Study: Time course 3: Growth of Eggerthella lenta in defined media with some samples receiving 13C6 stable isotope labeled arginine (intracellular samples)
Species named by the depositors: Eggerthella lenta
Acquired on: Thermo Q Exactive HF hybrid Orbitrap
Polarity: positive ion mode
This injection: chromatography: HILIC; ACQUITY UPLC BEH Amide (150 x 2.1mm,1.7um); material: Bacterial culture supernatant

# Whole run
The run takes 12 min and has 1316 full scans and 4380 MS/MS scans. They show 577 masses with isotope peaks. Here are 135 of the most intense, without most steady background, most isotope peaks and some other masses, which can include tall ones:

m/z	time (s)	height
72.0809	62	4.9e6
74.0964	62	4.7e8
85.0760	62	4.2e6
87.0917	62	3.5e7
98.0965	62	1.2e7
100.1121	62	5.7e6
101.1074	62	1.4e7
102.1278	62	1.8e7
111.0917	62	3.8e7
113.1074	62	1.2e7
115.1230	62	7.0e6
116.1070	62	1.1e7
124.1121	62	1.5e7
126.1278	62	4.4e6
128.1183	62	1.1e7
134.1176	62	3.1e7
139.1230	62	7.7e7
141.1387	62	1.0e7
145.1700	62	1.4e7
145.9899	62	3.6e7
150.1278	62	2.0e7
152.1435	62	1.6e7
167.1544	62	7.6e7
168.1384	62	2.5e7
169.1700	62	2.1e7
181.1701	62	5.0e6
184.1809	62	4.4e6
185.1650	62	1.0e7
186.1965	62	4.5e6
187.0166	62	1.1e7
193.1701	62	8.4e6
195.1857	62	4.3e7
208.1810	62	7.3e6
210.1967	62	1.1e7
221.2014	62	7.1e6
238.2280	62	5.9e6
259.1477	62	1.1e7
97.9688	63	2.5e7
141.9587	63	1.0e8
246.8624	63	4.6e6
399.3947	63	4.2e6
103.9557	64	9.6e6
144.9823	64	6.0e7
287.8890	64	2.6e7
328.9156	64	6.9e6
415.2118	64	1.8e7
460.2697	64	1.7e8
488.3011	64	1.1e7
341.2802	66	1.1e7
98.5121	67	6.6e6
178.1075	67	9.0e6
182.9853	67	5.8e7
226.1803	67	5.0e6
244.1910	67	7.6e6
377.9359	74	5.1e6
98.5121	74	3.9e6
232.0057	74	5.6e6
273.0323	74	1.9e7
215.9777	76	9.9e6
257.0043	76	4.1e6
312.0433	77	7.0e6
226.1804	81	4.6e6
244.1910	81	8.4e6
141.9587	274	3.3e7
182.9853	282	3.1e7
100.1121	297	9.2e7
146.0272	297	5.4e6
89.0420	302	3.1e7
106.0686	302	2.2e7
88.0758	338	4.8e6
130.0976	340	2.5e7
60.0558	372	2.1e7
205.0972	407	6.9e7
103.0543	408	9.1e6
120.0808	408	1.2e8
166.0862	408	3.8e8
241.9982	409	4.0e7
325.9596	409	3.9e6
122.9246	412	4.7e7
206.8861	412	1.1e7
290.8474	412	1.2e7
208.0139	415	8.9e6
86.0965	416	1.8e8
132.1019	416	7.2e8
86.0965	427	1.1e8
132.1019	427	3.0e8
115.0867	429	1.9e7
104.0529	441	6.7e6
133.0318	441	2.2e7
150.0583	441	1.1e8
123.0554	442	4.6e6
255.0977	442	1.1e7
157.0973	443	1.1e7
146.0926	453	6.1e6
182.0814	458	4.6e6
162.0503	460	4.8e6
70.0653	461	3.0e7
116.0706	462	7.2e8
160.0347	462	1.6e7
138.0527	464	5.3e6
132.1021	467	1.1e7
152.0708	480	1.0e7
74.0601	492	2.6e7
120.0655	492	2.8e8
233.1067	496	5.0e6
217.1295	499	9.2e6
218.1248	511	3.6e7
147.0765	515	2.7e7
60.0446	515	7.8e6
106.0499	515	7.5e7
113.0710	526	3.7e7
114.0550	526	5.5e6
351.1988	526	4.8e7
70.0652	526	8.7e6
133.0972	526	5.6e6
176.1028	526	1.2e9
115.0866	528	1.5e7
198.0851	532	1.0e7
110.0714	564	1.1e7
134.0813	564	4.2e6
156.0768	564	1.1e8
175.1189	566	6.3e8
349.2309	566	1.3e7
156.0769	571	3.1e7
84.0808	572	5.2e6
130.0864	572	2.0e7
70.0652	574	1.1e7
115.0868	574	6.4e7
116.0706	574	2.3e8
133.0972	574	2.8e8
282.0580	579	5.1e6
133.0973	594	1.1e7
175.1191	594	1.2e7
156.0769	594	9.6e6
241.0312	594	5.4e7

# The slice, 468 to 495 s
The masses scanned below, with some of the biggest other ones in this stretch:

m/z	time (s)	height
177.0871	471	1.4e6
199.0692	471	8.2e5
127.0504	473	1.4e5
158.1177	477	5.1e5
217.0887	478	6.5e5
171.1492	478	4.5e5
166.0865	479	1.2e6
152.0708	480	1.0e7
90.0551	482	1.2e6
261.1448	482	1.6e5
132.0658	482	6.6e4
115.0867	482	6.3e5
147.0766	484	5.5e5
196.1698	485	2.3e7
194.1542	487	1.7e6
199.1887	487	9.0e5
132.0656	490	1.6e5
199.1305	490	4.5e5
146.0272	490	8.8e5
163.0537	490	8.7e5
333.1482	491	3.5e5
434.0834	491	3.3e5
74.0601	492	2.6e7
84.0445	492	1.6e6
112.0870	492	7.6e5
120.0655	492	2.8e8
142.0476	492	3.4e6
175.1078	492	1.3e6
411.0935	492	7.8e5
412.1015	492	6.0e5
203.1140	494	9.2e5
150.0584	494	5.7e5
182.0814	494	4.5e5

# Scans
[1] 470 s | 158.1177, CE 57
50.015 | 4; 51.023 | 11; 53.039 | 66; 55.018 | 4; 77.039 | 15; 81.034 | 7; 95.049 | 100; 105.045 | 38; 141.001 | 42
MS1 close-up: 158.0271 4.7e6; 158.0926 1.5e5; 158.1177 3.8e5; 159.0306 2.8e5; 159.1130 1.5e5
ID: Ion formula C8H16NO2+; adduct and structure open. Estimated probability 0.98.
Annotated peaks: 95.049 = C6H7O+; 81.034 = C5H5O+; 77.039 = C6H5+; 53.039 = C4H5+; 51.023 = C4H3+

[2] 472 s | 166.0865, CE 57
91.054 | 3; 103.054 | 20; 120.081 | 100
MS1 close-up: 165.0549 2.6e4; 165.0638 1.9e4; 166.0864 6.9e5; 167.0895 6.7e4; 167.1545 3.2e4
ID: C9H11NO2, seen as [M+H]+. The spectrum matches Phenylalanine, c1(CC(N)C(=O)O)ccccc1 (MSI level 2). Class: Organic acids and derivatives > Carboxylic acids and derivatives.
Annotated peaks: 120.081 = C8H10N+; 103.054 = C8H7+; 91.054 = C7H7+

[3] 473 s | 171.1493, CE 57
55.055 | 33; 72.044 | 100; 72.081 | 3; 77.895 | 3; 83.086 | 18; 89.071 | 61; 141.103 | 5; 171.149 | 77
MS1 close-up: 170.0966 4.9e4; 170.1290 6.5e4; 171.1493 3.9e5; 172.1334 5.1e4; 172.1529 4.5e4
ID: Ion C9H19N2O+, likely [M+H]+ of C9H18N2O; structure open. Estimated probability 0.89.
Annotated peaks: 171.149 = C9H19N2O+ (precursor); 141.103 = C7H13N2O+; 89.071 = C3H9N2O+; 83.086 = C6H11+; 72.044 = C3H6NO+; 55.055 = C4H7+
Chance of each structure for C9H18N2O [M+H]+: 3-Cyclohexyl-1,1-dimethylurea, CN(C)C(=O)NC1CCCCC1 (0.28); something else (0.72)

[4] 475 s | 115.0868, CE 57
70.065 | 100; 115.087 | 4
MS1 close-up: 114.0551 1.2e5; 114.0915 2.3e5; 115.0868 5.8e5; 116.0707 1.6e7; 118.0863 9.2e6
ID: Ion formula C5H11N2O+; adduct and structure open. Estimated probability 1.00. Class: Carboxylic acids and derivatives.
Annotated peaks: 115.087 = C5H11N2O+ (precursor); 70.065 = C4H8N+
Chance of each structure: 3-aminopiperidin-2-one, NC1CCCNC1=O as [M+H]+ (0.34); Ornithine, NCCCC(N)C(=O)O as [M+H-H2O]+ (0.28); prolinamide, NC(=O)C1CCCN1 as [M+H]+ (0.07); something else (0.31)

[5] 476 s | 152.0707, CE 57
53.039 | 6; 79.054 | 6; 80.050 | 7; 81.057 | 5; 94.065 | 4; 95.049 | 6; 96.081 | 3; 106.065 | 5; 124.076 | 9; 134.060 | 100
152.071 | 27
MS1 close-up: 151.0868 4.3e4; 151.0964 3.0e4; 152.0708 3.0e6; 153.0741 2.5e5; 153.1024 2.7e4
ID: Ion formula C8H10NO2+; adduct and structure open. Estimated probability 1.00.
Annotated peaks: 152.071 = C8H10NO2+ (precursor); 134.060 = C8H8NO+; 124.076 = C7H10NO+; 106.065 = C7H8N+; 95.049 = C6H7O+; 94.065 = C6H8N+; 80.050 = C5H6N+; 79.054 = C6H7+; 53.039 = C4H5+

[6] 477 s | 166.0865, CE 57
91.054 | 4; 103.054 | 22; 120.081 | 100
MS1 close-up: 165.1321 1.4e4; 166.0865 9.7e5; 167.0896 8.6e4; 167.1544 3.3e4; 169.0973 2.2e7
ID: Level 2: Phenylalanine | C9H11NO2 | [M+H]+ | NC(Cc1ccccc1)C(=O)O.
Annotated peaks: 120.081 = C8H10N+; 103.054 = C8H7+; 91.054 = C7H7+

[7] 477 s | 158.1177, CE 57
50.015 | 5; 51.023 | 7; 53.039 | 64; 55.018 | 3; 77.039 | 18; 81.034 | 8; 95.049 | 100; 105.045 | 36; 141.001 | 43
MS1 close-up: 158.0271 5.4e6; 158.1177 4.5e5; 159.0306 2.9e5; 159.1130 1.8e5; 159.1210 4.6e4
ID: Ion formula C8H16NO2+; adduct and structure open. Estimated probability 0.98.
Annotated peaks: 95.049 = C6H7O+; 81.034 = C5H5O+; 77.039 = C6H5+; 53.039 = C4H5+; 51.023 = C4H3+

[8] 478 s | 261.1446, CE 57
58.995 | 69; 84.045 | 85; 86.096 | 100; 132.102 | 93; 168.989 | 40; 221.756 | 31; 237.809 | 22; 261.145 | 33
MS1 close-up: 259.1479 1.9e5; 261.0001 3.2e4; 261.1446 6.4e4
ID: [M+H]+ of C11H20N2O5; a weak lead is gamma-Glutamylleucine, CC(C)CC(NC(=O)CCC(N)C(=O)O)C(=O)O or something close to it. Estimated probability 0.59. Class: Carboxylic acids and derivatives.
Annotated peaks: 261.145 = C11H21N2O5+ (precursor); 132.102 = C6H14NO2+; 86.096 = C5H12N+; 84.045 = C4H6NO+
Chance of each structure for C11H20N2O5 [M+H]+: gamma-Glutamylleucine, CC(C)CC(NC(=O)CCC(N)C(=O)O)C(=O)O (0.50); gamma-Glu-Ile, CCC(C)C(NC(=O)CCC(N)C(=O)O)C(=O)O (0.17); Glu-Leu, CC(C)CC(NC(=O)C(N)CCC(=O)O)C(=O)O (0.11); 2-[[(4S)-4-amino-4-carboxybutanoyl]amino]hexanoic acid, CCCCC(NC(=O)CCC(N)C(=O)O)C(=O)O (0.04); something else (0.18)

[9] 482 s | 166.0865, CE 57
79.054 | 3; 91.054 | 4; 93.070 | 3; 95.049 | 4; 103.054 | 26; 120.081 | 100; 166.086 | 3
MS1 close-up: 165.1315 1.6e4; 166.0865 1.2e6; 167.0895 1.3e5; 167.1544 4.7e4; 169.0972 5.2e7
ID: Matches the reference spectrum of Phenylalanine. Formula C9H11NO2, ion [M+H]+, structure NC(Cc1ccccc1)C(=O)O. Compound class: Organic acids and derivatives > Carboxylic acids and derivatives.
Annotated peaks: 166.086 = C9H12NO2+ (precursor); 120.081 = C8H10N+; 103.054 = C8H7+; 95.049 = C6H7O+; 93.070 = C7H9+; 91.054 = C7H7+; 79.054 = C6H7+

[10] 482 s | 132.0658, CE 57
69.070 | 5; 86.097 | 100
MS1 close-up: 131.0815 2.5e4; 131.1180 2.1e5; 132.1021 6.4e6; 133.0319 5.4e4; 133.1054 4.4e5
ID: Ion formula C5H10NO3+; adduct and structure open. Some main peaks are unassigned, so the spectrum may be mixed. The spectrum may be mixed.

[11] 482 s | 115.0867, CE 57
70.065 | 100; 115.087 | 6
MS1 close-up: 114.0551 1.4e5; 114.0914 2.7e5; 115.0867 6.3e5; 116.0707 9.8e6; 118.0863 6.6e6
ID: Ion formula C5H11N2O+; adduct and structure open. Estimated probability 1.00.
Annotated peaks: 115.087 = C5H11N2O+ (precursor); 70.065 = C4H8N+
Chance of each structure: 3-aminopiperidin-2-one, NC1CCCNC1=O as [M+H]+ (0.34); Ornithine, NCCCC(N)C(=O)O as [M+H-H2O]+ (0.28); prolinamide, NC(=O)C1CCCN1 as [M+H]+ (0.07); something else (0.31)

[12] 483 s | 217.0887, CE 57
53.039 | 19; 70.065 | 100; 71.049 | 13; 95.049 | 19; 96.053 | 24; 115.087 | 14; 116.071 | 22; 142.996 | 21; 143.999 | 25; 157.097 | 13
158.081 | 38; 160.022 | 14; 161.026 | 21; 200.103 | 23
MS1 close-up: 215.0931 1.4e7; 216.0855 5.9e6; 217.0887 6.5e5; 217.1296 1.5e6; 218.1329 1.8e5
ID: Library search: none. Formula: undetermined. By mass alone: 157.097 C7H13N2O2+, 95.049 C6H7O+, 71.049 C4H7O+, 53.039 C4H5+. The spectrum may be mixed.

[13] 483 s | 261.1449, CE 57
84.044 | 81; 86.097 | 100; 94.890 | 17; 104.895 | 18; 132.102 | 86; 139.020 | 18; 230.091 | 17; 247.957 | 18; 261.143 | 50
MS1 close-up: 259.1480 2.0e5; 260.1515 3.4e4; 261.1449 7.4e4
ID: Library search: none. Tentative formulas, best first: C11H21N2O5+, score 0.53. If right, neutral C11H20N2O5, [M+H]+. Assuming C11H21N2O5+: peaks explained: 132.102 C6H14NO2+, 86.097 C5H12N+, 84.044 C4H6NO+. Precursor loses C5H7NO3 to 132.102.

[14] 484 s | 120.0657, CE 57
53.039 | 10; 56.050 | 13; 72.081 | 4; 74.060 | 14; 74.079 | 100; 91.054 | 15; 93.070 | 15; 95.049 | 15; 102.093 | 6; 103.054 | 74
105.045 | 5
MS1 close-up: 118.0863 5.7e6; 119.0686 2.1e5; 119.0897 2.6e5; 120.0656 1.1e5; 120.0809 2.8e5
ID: Ion formula C4H10NO3+; adduct and structure open. Some main peaks are unassigned, so the spectrum may be mixed. The spectrum may be mixed.

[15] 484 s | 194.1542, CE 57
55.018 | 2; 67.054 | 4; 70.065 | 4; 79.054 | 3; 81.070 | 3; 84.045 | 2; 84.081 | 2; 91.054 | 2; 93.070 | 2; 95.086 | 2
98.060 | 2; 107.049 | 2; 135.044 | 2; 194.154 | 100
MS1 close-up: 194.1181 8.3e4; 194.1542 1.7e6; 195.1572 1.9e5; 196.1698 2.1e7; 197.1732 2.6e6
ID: Ion C12H20NO+, likely [M+H]+ of C12H19NO; structure open. Estimated probability 0.86.
Annotated peaks: 194.154 = C12H20NO+ (precursor); 107.049 = C7H7O+; 98.060 = C5H8NO+; 95.086 = C7H11+; 93.070 = C7H9+; 91.054 = C7H7+; 84.081 = C5H10N+; 84.045 = C4H6NO+; 81.070 = C6H9+; 79.054 = C6H7+; 70.065 = C4H8N+; 67.054 = C5H7+; 55.018 = C3H3O+
Chance of each structure for C12H19NO [M+H]+: 1-azatricyclo[7.3.1.05,13]tridecan-2-one, O=C1CCC2CCCC3CCCN1C32 (0.15); 4-methyl-9-azatricyclo[7.3.0.03,5]dodecan-8-one, CC1C2CCC(=O)N3CCCC3CC12 (0.06); C=CCC1CCCC(=O)N2CCCC12 (0.05); something else (0.74)

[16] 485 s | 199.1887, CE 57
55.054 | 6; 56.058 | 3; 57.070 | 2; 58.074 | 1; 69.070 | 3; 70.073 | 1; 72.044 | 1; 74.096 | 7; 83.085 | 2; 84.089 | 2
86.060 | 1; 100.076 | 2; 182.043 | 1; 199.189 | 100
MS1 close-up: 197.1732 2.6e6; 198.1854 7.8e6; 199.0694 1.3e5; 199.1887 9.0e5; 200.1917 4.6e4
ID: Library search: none. Formula: undetermined. By mass alone: 74.096 C4H12N+.

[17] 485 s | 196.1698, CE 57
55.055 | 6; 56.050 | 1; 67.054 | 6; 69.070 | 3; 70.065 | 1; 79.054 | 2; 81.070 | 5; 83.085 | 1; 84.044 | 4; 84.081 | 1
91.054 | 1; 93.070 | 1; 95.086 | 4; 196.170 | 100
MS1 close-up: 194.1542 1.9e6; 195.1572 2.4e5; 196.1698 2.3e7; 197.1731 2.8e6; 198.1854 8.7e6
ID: Ion C12H22NO+, likely [M+H]+ of C12H21NO; structure open. Estimated probability 0.74.
Annotated peaks: 196.170 = C12H22NO+ (precursor); 95.086 = C7H11+; 93.070 = C7H9+; 91.054 = C7H7+; 84.081 = C5H10N+; 84.044 = C4H6NO+; 83.085 = C6H11+; 81.070 = C6H9+; 79.054 = C6H7+; 70.065 = C4H8N+; 69.070 = C5H9+; 67.054 = C5H7+; 56.050 = C3H6N+; 55.055 = C4H7+
Chance of each structure for C12H21NO [M+H]+: 5-[(E)-oct-1-enyl]pyrrolidin-2-one, CCCCCCC=CC1CCC(=O)N1 (0.16); something else (0.84)

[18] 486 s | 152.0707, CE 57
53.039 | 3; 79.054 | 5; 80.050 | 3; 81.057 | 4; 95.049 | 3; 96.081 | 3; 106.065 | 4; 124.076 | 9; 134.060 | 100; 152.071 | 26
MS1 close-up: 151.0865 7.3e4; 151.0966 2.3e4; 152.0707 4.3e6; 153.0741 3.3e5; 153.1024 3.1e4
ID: Ion formula C8H10NO2+; adduct and structure open. Estimated probability 1.00.
Annotated peaks: 152.071 = C8H10NO2+ (precursor); 134.060 = C8H8NO+; 124.076 = C7H10NO+; 106.065 = C7H8N+; 79.054 = C6H7+

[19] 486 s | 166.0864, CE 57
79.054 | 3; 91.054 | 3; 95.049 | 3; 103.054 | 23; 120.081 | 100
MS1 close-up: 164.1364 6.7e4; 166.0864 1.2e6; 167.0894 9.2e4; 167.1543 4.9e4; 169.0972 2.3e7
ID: [M+H]+ of Phenylalanine (C9H11NO2); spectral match. NC(Cc1ccccc1)C(=O)O.
Annotated peaks: 120.081 = C8H10N+; 103.054 = C8H7+; 91.054 = C7H7+; 79.054 = C6H7+

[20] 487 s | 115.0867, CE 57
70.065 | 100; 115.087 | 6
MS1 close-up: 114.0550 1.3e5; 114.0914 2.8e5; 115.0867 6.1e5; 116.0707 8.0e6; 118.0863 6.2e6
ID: Ion formula C5H11N2O+; adduct and structure open. Estimated probability 1.00. Class: Carboxylic acids and derivatives.
Annotated peaks: 115.087 = C5H11N2O+ (precursor); 70.065 = C4H8N+
Chance of each structure: 3-aminopiperidin-2-one, NC1CCCNC1=O as [M+H]+ (0.34); Ornithine, NCCCC(N)C(=O)O as [M+H-H2O]+ (0.28); prolinamide, NC(=O)C1CCCN1 as [M+H]+ (0.07); something else (0.31)

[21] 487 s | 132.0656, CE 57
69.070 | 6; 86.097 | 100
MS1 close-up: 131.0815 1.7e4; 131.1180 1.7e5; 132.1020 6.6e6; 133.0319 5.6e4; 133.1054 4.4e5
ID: Ion formula C5H10NO3+; adduct and structure open. A better scan would help confirm this. Some main peaks are unassigned, so the spectrum may be mixed. The spectrum may be mixed.

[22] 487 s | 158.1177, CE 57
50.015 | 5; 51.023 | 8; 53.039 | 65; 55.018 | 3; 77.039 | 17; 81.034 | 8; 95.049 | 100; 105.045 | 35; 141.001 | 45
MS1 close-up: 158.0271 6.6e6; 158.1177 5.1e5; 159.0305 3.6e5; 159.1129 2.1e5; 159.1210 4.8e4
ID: Ion formula C8H16NO2+; adduct and structure open. Estimated probability 0.98.
Annotated peaks: 95.049 = C6H7O+; 81.034 = C5H5O+; 77.039 = C6H5+; 53.039 = C4H5+; 51.023 = C4H3+

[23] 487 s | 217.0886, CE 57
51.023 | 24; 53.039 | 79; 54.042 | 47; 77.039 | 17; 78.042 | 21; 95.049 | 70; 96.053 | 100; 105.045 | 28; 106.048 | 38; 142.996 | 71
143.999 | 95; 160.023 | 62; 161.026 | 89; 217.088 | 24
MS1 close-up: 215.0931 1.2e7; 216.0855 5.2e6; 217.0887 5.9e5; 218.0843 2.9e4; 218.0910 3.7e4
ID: Reads as magnesium adduct ion (MgC4H16N3O4Na+). Estimated probability 0.55.

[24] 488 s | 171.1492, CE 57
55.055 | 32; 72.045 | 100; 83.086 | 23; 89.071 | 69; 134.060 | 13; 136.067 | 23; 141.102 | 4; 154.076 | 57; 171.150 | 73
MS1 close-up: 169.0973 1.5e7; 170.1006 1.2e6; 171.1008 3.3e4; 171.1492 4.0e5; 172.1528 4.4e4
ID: [M+H]+ of C9H18N2O; best candidate, uncertain: 3-Cyclohexyl-1,1-dimethylurea, CN(C)C(=O)NC1CCCCC1. Estimated probability 0.56.
Annotated peaks: 171.150 = C9H19N2O+ (precursor); 141.102 = C7H13N2O+; 89.071 = C3H9N2O+; 83.086 = C6H11+; 72.045 = C3H6NO+; 55.055 = C4H7+
Chance of each structure for C9H18N2O [M+H]+: 3-Cyclohexyl-1,1-dimethylurea, CN(C)C(=O)NC1CCCCC1 (0.56); N,N,4,4,6-pentamethyl-5,6-dihydro-1,3-oxazin-2-amine, CC1CC(C)(C)N=C(N(C)C)O1 (0.04); something else (0.40)

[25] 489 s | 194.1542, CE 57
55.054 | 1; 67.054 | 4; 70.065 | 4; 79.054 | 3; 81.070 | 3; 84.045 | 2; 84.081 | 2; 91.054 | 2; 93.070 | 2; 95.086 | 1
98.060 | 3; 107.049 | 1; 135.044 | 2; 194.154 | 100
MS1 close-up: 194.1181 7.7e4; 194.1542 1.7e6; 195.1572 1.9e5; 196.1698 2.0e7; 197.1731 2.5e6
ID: Ion C12H20NO+, likely [M+H]+ of C12H19NO; structure open. Estimated probability 0.85.
Annotated peaks: 194.154 = C12H20NO+ (precursor); 107.049 = C7H7O+; 98.060 = C5H8NO+; 95.086 = C7H11+; 93.070 = C7H9+; 91.054 = C7H7+; 84.081 = C5H10N+; 84.045 = C4H6NO+; 81.070 = C6H9+; 79.054 = C6H7+; 70.065 = C4H8N+; 67.054 = C5H7+; 55.054 = C4H7+
Chance of each structure for C12H19NO [M+H]+: 1-azatricyclo[7.3.1.05,13]tridecan-2-one, O=C1CCC2CCCC3CCCN1C32 (0.15); 4-methyl-9-azatricyclo[7.3.0.03,5]dodecan-8-one, CC1C2CCC(=O)N3CCCC3CC12 (0.06); C=CCC1CCCC(=O)N2CCCC12 (0.05); something else (0.74)

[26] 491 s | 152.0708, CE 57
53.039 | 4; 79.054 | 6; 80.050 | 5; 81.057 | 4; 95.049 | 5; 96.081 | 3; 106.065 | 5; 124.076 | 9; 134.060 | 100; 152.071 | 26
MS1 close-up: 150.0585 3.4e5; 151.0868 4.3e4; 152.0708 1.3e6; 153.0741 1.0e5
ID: Ion formula C8H10NO2+; adduct and structure open. Estimated probability 1.00.
Annotated peaks: 152.071 = C8H10NO2+ (precursor); 134.060 = C8H8NO+; 124.076 = C7H10NO+; 106.065 = C7H8N+; 95.049 = C6H7O+; 80.050 = C5H6N+; 79.054 = C6H7+; 53.039 = C4H5+

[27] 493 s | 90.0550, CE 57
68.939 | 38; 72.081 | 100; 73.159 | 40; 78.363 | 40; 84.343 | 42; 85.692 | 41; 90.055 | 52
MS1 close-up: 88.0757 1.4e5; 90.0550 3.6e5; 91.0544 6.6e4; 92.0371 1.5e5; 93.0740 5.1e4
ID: Ion formula C3H8NO2+; adduct and structure open. A better scan would help confirm this. Some main peaks are unassigned, so the spectrum may be mixed.

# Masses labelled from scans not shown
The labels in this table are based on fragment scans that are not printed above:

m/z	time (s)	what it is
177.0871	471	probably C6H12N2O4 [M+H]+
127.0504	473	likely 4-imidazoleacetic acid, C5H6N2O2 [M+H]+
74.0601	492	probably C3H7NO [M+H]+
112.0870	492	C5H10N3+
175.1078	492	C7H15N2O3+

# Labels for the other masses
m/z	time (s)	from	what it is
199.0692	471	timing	probably [M+Na]+ of the molecule that gives 177.0871 (C6H12N2O4)
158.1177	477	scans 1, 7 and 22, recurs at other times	C8H16NO2+ (perhaps background, or a peak's tail)
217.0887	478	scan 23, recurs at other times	probably a magnesium adduct ion (perhaps background, or a peak's tail)
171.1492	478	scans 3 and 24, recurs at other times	tentatively 3-Cyclohexyl-1,1-dimethylurea, C9H18N2O [M+H]+ (perhaps background, or a peak's tail)
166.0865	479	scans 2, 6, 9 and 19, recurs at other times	putatively Phenylalanine, C9H11NO2 [M+H]+ (perhaps background, or a peak's tail)
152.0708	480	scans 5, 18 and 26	C8H10NO2+
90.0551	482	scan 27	probably C3H8NO2+ (the spectrum may be mixed)
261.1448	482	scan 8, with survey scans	probably an isotope peak of 259.1479, and not the ion that its scan alone suggests
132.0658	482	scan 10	probably C5H10NO3+ (the spectrum may be mixed)
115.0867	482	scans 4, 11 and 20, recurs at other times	C5H11N2O+ (perhaps background, or a peak's tail)
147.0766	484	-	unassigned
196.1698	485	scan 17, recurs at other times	probably C12H21NO [M+H]+ (perhaps background, or a peak's tail)
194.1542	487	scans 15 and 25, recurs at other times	probably C12H19NO [M+H]+ (perhaps background, or a peak's tail)
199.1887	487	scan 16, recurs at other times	unassigned (perhaps background, or a peak's tail)
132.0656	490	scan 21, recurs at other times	probably C5H10NO3+ (the spectrum may be mixed) (perhaps background, or a peak's tail)
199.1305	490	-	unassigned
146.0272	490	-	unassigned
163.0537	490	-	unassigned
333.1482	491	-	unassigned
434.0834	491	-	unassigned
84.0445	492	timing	probably [M+H-2H2O]+ of the molecule that gives 120.0655 (C4H9NO3)
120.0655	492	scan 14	probably C4H10NO3+ (the spectrum may be mixed), which with 142.0476 and 84.0445 fits [M+H]+ of C4H9NO3
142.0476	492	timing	probably [M+Na]+ of the molecule that gives 120.0655 (C4H9NO3)
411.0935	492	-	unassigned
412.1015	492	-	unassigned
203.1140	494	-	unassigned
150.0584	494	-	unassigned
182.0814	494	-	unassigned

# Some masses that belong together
- At 471 s, 2 masses probably come from one molecule, C6H12N2O4: 177.0871 [M+H]+ and 199.0692 [M+Na]+.
- At 492 s, 3 masses probably come from one molecule, C4H9NO3: 120.0655 [M+H]+, 142.0476 [M+Na]+ and 84.0445 [M+H-2H2O]+.